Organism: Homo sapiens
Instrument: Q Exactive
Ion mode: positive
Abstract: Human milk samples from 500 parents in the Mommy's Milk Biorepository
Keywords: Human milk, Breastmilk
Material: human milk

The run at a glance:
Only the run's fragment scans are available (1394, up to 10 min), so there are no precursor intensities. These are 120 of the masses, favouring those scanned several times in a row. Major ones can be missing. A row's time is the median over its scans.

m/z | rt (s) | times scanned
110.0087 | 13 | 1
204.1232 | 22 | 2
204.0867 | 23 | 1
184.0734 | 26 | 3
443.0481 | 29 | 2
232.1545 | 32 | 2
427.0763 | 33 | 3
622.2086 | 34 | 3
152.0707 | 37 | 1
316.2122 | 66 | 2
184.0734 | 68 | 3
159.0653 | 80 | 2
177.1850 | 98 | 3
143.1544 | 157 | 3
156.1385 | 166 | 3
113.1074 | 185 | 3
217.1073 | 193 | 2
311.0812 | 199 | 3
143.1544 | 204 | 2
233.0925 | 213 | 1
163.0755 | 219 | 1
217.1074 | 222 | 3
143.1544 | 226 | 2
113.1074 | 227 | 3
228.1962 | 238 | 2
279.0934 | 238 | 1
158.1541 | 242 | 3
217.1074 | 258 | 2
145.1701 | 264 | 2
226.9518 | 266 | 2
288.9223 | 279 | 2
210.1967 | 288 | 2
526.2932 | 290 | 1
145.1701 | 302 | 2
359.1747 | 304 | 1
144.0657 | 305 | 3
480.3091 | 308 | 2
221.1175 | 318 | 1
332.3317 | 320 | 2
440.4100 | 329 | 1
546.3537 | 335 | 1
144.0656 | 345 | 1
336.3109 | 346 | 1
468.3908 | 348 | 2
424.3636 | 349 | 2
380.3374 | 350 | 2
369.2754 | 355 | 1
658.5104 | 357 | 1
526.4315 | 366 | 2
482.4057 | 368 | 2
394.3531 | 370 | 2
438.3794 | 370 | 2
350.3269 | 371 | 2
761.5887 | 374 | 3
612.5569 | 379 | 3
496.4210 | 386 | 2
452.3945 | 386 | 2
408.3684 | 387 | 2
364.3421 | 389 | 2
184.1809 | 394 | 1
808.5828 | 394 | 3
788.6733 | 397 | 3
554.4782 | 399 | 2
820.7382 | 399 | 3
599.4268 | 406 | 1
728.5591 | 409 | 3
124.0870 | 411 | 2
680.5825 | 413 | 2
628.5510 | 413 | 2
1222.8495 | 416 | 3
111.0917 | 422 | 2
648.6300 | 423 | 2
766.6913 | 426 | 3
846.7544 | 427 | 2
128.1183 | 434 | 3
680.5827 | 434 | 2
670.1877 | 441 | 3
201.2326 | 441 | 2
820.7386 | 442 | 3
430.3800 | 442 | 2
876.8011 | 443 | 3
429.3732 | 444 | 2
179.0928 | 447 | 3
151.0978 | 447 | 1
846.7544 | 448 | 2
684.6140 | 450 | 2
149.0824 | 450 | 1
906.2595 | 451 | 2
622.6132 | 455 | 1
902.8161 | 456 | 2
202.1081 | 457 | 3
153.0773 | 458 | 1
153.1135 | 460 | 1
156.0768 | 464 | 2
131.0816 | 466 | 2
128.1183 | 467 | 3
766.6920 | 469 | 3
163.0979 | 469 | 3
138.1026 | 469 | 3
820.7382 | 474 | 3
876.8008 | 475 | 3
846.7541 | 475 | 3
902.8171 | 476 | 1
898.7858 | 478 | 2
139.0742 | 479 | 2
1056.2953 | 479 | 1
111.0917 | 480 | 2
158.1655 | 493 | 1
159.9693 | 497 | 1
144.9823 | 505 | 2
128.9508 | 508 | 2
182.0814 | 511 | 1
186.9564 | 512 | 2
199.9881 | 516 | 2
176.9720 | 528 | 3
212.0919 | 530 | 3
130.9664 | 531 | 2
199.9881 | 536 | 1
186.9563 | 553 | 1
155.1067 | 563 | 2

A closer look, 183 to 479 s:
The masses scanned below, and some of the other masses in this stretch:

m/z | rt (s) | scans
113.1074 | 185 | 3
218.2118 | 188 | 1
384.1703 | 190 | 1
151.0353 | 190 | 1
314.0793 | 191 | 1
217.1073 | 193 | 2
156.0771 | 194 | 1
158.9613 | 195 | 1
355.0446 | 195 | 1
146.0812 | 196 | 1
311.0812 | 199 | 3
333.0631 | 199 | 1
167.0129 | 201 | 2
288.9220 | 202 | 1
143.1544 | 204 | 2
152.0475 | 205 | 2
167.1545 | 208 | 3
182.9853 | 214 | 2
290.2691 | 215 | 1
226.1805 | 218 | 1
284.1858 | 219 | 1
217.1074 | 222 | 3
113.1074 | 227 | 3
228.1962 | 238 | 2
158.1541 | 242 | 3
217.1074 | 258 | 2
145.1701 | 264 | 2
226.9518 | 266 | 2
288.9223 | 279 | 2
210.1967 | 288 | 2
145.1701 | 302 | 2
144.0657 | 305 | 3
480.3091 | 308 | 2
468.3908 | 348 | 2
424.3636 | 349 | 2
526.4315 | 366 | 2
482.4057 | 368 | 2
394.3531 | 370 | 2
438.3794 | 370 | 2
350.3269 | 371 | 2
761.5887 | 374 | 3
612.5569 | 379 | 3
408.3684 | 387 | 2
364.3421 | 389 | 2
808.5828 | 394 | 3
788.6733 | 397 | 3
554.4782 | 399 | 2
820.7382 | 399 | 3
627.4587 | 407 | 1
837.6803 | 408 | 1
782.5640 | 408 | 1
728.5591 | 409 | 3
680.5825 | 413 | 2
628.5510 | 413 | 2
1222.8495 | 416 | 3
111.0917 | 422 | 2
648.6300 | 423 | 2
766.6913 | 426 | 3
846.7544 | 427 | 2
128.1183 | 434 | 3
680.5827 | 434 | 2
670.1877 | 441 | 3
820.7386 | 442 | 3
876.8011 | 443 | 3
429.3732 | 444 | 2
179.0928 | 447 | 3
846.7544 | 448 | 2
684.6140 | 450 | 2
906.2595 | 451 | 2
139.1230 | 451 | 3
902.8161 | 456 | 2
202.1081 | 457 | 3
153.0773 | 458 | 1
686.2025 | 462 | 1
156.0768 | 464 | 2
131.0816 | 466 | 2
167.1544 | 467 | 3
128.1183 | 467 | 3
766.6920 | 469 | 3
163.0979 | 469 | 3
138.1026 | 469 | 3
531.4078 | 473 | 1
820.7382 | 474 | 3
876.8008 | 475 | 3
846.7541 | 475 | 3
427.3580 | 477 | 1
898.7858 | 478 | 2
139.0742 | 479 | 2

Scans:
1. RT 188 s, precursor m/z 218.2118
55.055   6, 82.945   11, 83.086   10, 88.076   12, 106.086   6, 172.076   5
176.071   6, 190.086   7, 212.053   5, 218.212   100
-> Ion formula C12H28NO2+; adduct and structure open.

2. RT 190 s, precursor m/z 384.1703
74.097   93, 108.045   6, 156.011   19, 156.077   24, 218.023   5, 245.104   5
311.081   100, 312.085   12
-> Small ions: 156.077 C6H10N3O2+, 108.045 C6H6NO+, 74.097 C4H12N+. Formula candidates: C16H26N5O4S+, score 0.24; C24H22N3O2+, score 0.10. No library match.

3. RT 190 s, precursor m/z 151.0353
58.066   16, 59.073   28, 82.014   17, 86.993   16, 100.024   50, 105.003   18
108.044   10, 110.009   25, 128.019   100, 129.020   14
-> Likely magnesium adduct ion: MgC5H7N2O2+. This scan alone may not settle the call.

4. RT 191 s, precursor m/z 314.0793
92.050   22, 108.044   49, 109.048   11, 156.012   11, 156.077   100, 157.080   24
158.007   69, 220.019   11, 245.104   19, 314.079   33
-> Small ions: 156.077 C6H10N3O2+, 108.044 C6H6NO+, 92.050 C6H6N+. Formula: undetermined. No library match.

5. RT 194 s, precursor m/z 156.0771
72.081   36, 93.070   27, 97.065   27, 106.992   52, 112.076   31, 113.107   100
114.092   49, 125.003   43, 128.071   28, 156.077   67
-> Tentative composition C6H10N3O2+. The call may need more than this one scan.

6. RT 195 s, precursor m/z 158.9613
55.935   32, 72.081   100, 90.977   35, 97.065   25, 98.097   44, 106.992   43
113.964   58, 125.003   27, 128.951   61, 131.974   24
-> Likely salt cluster ion.

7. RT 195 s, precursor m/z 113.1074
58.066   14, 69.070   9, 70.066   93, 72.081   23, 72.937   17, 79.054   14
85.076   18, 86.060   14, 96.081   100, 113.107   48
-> Ion C6H13N2+, likely [M+H]+ of C6H12N2; structure open.
Annotated peaks:
58.066 C3H8N+ loss of C3H5N
69.070 C5H9+ loss of CH4N2
70.066 C4H8N+ loss of C2H5N
72.081 C4H10N+ loss of C2H3N
85.076 C4H9N2+ loss of C2H4
96.081 C6H10N+ loss of NH3
113.107 C6H13N2+ precursor

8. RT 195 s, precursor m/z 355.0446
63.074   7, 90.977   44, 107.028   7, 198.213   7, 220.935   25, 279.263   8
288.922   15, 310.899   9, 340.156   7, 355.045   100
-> Tentative composition C13H16N4O2PS2+. This scan alone may not settle the call.

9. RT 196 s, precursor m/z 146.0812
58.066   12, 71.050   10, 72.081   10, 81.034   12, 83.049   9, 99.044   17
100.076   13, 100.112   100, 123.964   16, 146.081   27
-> Ion formula C6H12NO3+; adduct and structure open.

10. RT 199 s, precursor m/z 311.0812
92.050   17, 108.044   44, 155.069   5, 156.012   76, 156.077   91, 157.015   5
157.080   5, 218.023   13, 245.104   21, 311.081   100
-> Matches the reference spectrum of Sulfadimethoxine. Formula C12H14N4O4S, ion [M+H]+, structure COc1cc(NS(=O)(=O)c2ccc(N)cc2)nc(OC)n1. Could also be Sulfadoxine (COc1ncnc(NS(=O)(=O)c2ccc(N)cc2)c1OC).
Annotated peaks:
92.050 C6H6N+
108.044 C6H6NO+
156.012 C6H6NO2S+ loss of C6H9N3O2
156.077 C6H10N3O2+ loss of C6H5NO2S
218.023 C6H8N3O4S+ loss of C6H7N
245.104 C12H13N4O2+ loss of H2O2S
311.081 C12H15N4O4S+ precursor

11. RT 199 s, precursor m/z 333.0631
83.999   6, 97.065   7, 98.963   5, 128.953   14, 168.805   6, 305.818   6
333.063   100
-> Appears at about the same time as scan 10, and the two masses fit one molecule, C12H14N4O4S, as [M+H]+ there and [M+Na]+ here. That would make the ion C12H14N4NaO4S+.

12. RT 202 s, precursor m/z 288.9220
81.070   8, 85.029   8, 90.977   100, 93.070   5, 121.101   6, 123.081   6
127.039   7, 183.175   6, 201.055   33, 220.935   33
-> Likely inorganic or metal-containing ion. This scan alone may not settle the call.

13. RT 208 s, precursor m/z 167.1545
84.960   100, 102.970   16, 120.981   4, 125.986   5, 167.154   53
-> Tentative composition C10H19N2+. This ion alone may not settle the call. Some main peaks are unassigned, so the spectrum may be mixed.

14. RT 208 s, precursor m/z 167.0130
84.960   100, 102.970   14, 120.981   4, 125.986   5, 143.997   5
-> Likely inorganic or metal-containing ion.

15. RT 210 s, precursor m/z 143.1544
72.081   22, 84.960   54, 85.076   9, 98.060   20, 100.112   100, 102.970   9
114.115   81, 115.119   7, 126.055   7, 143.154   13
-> Ion C8H19N2+, likely [M+H]+ of C8H18N2; structure open.
Annotated peaks:
72.081 C4H10N+ loss of C4H9N
85.076 C4H9N2+ loss of C4H10
100.112 C6H14N+ loss of C2H5N
143.154 C8H19N2+ precursor

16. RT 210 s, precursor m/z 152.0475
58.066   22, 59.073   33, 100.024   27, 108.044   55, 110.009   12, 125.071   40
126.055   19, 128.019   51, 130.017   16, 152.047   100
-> Small ions: 108.044 C6H6NO+, 58.066 C3H8N+. Formula: undetermined. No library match.

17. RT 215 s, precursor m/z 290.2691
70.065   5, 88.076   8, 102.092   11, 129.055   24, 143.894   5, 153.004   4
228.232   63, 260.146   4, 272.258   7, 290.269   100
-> [M+H]+ of C16H35NO3; a weak lead is 2-[decyl-[2-(2-hydroxyethoxy)ethyl]amino]ethanol, CCCCCCCCCCN(CCO)CCOCCO or something close to it.
Annotated peaks:
70.065 C4H8N+
88.076 C4H10NO+
102.092 C5H12NO+ loss of C11H24O2
228.232 C14H30NO+ loss of C2H6O2
272.258 C16H34NO2+ loss of H2O
290.269 C16H36NO3+ precursor

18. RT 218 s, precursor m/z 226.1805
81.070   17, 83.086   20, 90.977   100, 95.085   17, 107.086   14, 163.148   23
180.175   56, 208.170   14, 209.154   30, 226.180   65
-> Tentative composition C13H24NO2+.
Annotated peaks:
81.070 C6H9+ loss of C7H15NO2
83.086 C6H11+ loss of C7H13NO2
95.085 C7H11+ loss of C6H13NO2
107.086 C8H11+ loss of C5H13NO2
163.148 C12H19+ loss of CH5NO2
180.175 C12H22N+ loss of CH2O2
208.170 C13H22NO+ loss of H2O
209.154 C13H21O2+ loss of NH3
226.180 C13H24NO2+ precursor

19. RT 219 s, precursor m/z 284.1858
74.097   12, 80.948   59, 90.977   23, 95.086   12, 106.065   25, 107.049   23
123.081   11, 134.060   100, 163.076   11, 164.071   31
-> Tentative composition C15H26NO4+.
Annotated peaks:
74.097 C4H12N+
95.086 C7H11+ loss of C8H15NO4
106.065 C7H8N+ loss of C8H18O4
107.049 C7H7O+ loss of C8H19NO3
123.081 C8H11O+ loss of C7H15NO3
134.060 C8H8NO+

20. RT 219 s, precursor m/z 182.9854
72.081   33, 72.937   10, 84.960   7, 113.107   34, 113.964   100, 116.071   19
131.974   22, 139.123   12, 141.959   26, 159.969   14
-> Likely inorganic or metal-containing ion.

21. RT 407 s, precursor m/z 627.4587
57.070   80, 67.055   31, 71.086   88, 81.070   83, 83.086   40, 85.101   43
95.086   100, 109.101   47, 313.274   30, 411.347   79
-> Tentative composition C34H63N2O8+. The call may need more than this one scan.
Annotated peaks:
57.070 C4H9+
67.055 C5H7+
71.086 C5H11+
81.070 C6H9+
83.086 C6H11+
85.101 C6H13+
95.086 C7H11+
109.101 C8H13+
313.274 C19H37O3+
411.347 C25H47O4+

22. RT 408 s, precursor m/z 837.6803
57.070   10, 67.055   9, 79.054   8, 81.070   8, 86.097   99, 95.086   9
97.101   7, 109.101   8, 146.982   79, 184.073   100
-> Small ions: 109.101 C8H13+, 97.101 C7H13+, 95.086 C7H11+, 86.097 C5H12N+, 81.070 C6H9+, 79.054 C6H7+, 67.055 C5H7+, 57.070 C4H9+. Formula: undetermined. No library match.

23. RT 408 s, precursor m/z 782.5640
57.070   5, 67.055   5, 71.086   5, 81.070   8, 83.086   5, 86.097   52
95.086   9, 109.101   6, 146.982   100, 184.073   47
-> Ion C42H82NNaO8P+, likely [M+Na]+ of C42H82NO8P; structure open. Class: Glycerophospholipids.
Annotated peaks:
57.070 C4H9+
67.055 C5H7+
71.086 C5H11+
81.070 C6H9+
83.086 C6H11+
86.097 C5H12N+
95.086 C7H11+
109.101 C8H13+
146.982 C2H5NaO4P+

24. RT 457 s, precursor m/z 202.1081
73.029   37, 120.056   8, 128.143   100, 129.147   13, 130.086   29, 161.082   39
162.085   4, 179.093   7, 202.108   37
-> Tentative composition C9H16NO4+. This scan alone may not settle the call.

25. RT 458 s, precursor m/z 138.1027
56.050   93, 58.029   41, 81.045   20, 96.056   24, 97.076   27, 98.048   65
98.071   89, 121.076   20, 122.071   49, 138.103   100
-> Ion C7H12N3+, likely [M+H]+ of C7H11N3; structure open.
Annotated peaks:
56.050 C3H6N+ loss of C4H6N2
81.045 C4H5N2+ loss of C3H7N
96.056 C4H6N3+ loss of C3H6
97.076 C5H9N2+ loss of C2H3N
98.071 C4H8N3+ loss of C3H4
121.076 C7H9N2+ loss of NH3
122.071 C6H8N3+ loss of CH4
138.103 C7H12N3+ precursor

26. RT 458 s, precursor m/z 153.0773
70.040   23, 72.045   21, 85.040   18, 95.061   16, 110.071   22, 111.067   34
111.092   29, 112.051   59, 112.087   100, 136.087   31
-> Tentative composition C6H9N4O+.
Annotated peaks:
72.045 C3H6NO+ loss of C3H3N3
85.040 C3H5N2O+ loss of C3H4N2
95.061 C5H7N2+ loss of CH2N2O
110.071 C5H8N3+ loss of HNCO
111.067 C4H7N4+ loss of C2H2O
112.051 C4H6N3O+ loss of C2H3N

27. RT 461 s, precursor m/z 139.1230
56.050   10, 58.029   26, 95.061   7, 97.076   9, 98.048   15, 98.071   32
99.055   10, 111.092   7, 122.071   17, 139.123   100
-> Tentative composition C8H15N2+. The call may need more than this one scan. Some main peaks are unassigned, so the spectrum may be mixed.

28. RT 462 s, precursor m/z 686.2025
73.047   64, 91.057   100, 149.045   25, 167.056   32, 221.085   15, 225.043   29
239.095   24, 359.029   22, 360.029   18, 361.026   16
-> Small ions: 149.045 C5H9O5+. Formula: undetermined. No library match.

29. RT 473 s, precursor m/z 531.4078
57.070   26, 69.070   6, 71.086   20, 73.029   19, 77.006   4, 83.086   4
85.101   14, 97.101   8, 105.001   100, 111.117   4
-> [M+H]+ of C30H58O5S; probably CCCCCCCCCCCCOC(=O)CCSCCC(=O)OCCCCCCC(O)CCCCC or a near isomer. Class: Carboxylic acids and derivatives.
Annotated peaks:
57.070 C4H9+
69.070 C5H9+
71.086 C5H11+
73.029 C3H5O2+
77.006 C2H5OS+
83.086 C6H11+
85.101 C6H13+
97.101 C7H13+
105.001 C3H5O2S+
111.117 C8H15+

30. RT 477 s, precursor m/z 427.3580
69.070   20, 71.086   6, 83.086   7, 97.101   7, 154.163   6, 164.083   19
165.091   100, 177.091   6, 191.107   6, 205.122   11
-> Ion C29H47O2+, likely [M+H]+ of C29H46O2; structure open.
Chance of each structure for C29H46O2 [M+H]+:
CC(C)=CCCC(C)=CCCC(C)CCCC1(C)CCc2c(C)c(O)c(C)c(C)c2O1 (48%)
none of these (52%)
Annotated peaks:
69.070 C5H9+
71.086 C5H11+
83.086 C6H11+
97.101 C7H13+
164.083 C10H12O2+•
165.091 C10H13O2+
177.091 C11H13O2+
191.107 C12H15O2+
205.122 C13H17O2+

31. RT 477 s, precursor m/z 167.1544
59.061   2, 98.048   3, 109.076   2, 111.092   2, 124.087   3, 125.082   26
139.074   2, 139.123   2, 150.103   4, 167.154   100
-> Tentative composition C10H19N2+. This ion alone may not settle the call.

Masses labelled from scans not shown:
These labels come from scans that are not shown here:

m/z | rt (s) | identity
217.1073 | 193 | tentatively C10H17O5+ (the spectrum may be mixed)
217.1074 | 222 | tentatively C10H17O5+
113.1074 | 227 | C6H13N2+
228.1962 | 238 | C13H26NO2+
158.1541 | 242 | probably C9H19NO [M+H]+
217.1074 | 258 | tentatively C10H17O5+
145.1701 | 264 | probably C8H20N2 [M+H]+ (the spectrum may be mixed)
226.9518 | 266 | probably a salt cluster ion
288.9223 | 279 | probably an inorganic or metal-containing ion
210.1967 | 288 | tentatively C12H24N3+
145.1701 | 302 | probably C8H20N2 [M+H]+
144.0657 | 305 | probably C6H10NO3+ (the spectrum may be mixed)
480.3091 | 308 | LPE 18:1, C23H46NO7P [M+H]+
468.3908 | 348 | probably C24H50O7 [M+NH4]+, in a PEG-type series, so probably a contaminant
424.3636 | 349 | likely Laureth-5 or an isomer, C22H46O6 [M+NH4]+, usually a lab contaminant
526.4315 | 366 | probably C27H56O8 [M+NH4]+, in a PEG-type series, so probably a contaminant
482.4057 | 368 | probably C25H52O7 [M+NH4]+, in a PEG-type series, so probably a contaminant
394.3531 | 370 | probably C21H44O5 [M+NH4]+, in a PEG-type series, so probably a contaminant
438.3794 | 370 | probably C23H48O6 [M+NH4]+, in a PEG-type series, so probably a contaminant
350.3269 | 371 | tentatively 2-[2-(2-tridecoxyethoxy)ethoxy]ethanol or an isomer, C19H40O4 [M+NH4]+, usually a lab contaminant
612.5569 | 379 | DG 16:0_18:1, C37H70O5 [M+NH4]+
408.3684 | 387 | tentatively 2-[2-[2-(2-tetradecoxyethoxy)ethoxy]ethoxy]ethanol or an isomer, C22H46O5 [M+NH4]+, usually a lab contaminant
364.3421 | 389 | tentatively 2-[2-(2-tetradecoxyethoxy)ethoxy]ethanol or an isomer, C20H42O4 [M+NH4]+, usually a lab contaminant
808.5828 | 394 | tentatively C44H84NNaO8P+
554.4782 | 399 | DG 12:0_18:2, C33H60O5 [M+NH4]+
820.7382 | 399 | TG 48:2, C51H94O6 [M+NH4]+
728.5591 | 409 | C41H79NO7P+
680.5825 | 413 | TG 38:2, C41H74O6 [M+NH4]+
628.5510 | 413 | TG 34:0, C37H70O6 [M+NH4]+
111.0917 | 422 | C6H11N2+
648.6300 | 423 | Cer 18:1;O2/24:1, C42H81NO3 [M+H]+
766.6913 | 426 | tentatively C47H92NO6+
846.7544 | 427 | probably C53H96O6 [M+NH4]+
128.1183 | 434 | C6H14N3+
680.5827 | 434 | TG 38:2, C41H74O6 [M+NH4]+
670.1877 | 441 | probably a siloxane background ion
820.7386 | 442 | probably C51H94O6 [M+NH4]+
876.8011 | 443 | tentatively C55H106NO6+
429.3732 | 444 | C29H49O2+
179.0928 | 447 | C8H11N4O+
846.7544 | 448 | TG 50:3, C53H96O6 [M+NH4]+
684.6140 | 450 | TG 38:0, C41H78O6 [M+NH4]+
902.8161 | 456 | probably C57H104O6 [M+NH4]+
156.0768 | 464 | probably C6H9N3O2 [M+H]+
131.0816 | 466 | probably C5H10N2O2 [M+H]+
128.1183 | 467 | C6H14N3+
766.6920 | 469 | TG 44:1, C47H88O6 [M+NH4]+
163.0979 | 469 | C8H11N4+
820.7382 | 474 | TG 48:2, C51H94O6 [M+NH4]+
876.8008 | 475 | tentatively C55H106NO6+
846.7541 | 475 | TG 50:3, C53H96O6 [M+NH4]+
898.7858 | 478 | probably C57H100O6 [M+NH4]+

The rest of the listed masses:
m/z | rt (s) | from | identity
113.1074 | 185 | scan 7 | probably C6H12N2 [M+H]+
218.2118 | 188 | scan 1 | probably C12H28NO2+
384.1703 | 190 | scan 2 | unknown
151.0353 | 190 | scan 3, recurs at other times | probably a magnesium adduct ion (perhaps background, or a peak's tail)
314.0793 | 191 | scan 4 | unknown
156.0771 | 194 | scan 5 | tentatively C6H10N3O2+
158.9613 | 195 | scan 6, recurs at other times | probably a salt cluster ion (perhaps background, or a peak's tail)
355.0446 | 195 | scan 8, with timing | tentatively C13H16N4O2PS2+, though it may just be [M+2Na-H]+ of the molecule that gives 311.0812 (putatively Sulfadimethoxine or an isomer), often an added standard
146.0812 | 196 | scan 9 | probably C6H12NO3+
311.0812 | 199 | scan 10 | putatively Sulfadimethoxine or an isomer, C12H14N4O4S [M+H]+, often an added standard
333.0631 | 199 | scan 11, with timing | probably [M+Na]+ of the molecule that gives 311.0812 (putatively Sulfadimethoxine or an isomer), often an added standard
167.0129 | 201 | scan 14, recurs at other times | probably an inorganic or metal-containing ion (perhaps background, or a peak's tail)
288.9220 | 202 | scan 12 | probably an inorganic or metal-containing ion
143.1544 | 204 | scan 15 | probably C8H18N2 [M+H]+
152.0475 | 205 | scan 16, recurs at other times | unknown (perhaps background, or a peak's tail)
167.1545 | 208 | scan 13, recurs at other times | tentatively C10H19N2+ (the spectrum may be mixed) (perhaps background, or a peak's tail)
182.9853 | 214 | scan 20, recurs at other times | probably an inorganic or metal-containing ion (perhaps background, or a peak's tail)
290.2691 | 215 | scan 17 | tentatively 2-[decyl-[2-(2-hydroxyethoxy)ethyl]amino]ethanol or an isomer, C16H35NO3 [M+H]+, usually a lab contaminant
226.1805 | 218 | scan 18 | tentatively C13H24NO2+
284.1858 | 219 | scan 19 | tentatively C15H26NO4+
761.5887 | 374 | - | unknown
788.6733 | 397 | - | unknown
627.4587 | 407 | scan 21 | tentatively C34H63N2O8+
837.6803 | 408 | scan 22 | unknown
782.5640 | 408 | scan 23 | probably C42H82NO8P [M+Na]+
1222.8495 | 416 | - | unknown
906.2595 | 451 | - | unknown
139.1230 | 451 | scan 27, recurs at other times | tentatively C8H15N2+ (the spectrum may be mixed) (perhaps background, or a peak's tail)
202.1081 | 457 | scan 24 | tentatively C9H16NO4+
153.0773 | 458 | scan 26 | tentatively C6H9N4O+
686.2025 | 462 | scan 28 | unknown
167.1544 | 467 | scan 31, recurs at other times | tentatively C10H19N2+ (perhaps background, or a peak's tail)
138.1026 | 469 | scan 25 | probably C7H11N3 [M+H]+
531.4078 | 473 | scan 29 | likely CCCCCCCCCCCCOC(=O)CCSCCC(=O)OCCCCCCC(O)CCCCC or an isomer, C30H58O5S [M+H]+, usually a lab contaminant
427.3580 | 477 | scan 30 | probably C29H46O2 [M+H]+
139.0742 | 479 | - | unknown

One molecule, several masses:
- At 199 s, 2 masses probably come from one molecule, putatively Sulfadimethoxine or an isomer (C12H14N4O4S), often an added standard: 311.0812 [M+H]+ and 333.0631 [M+Na]+.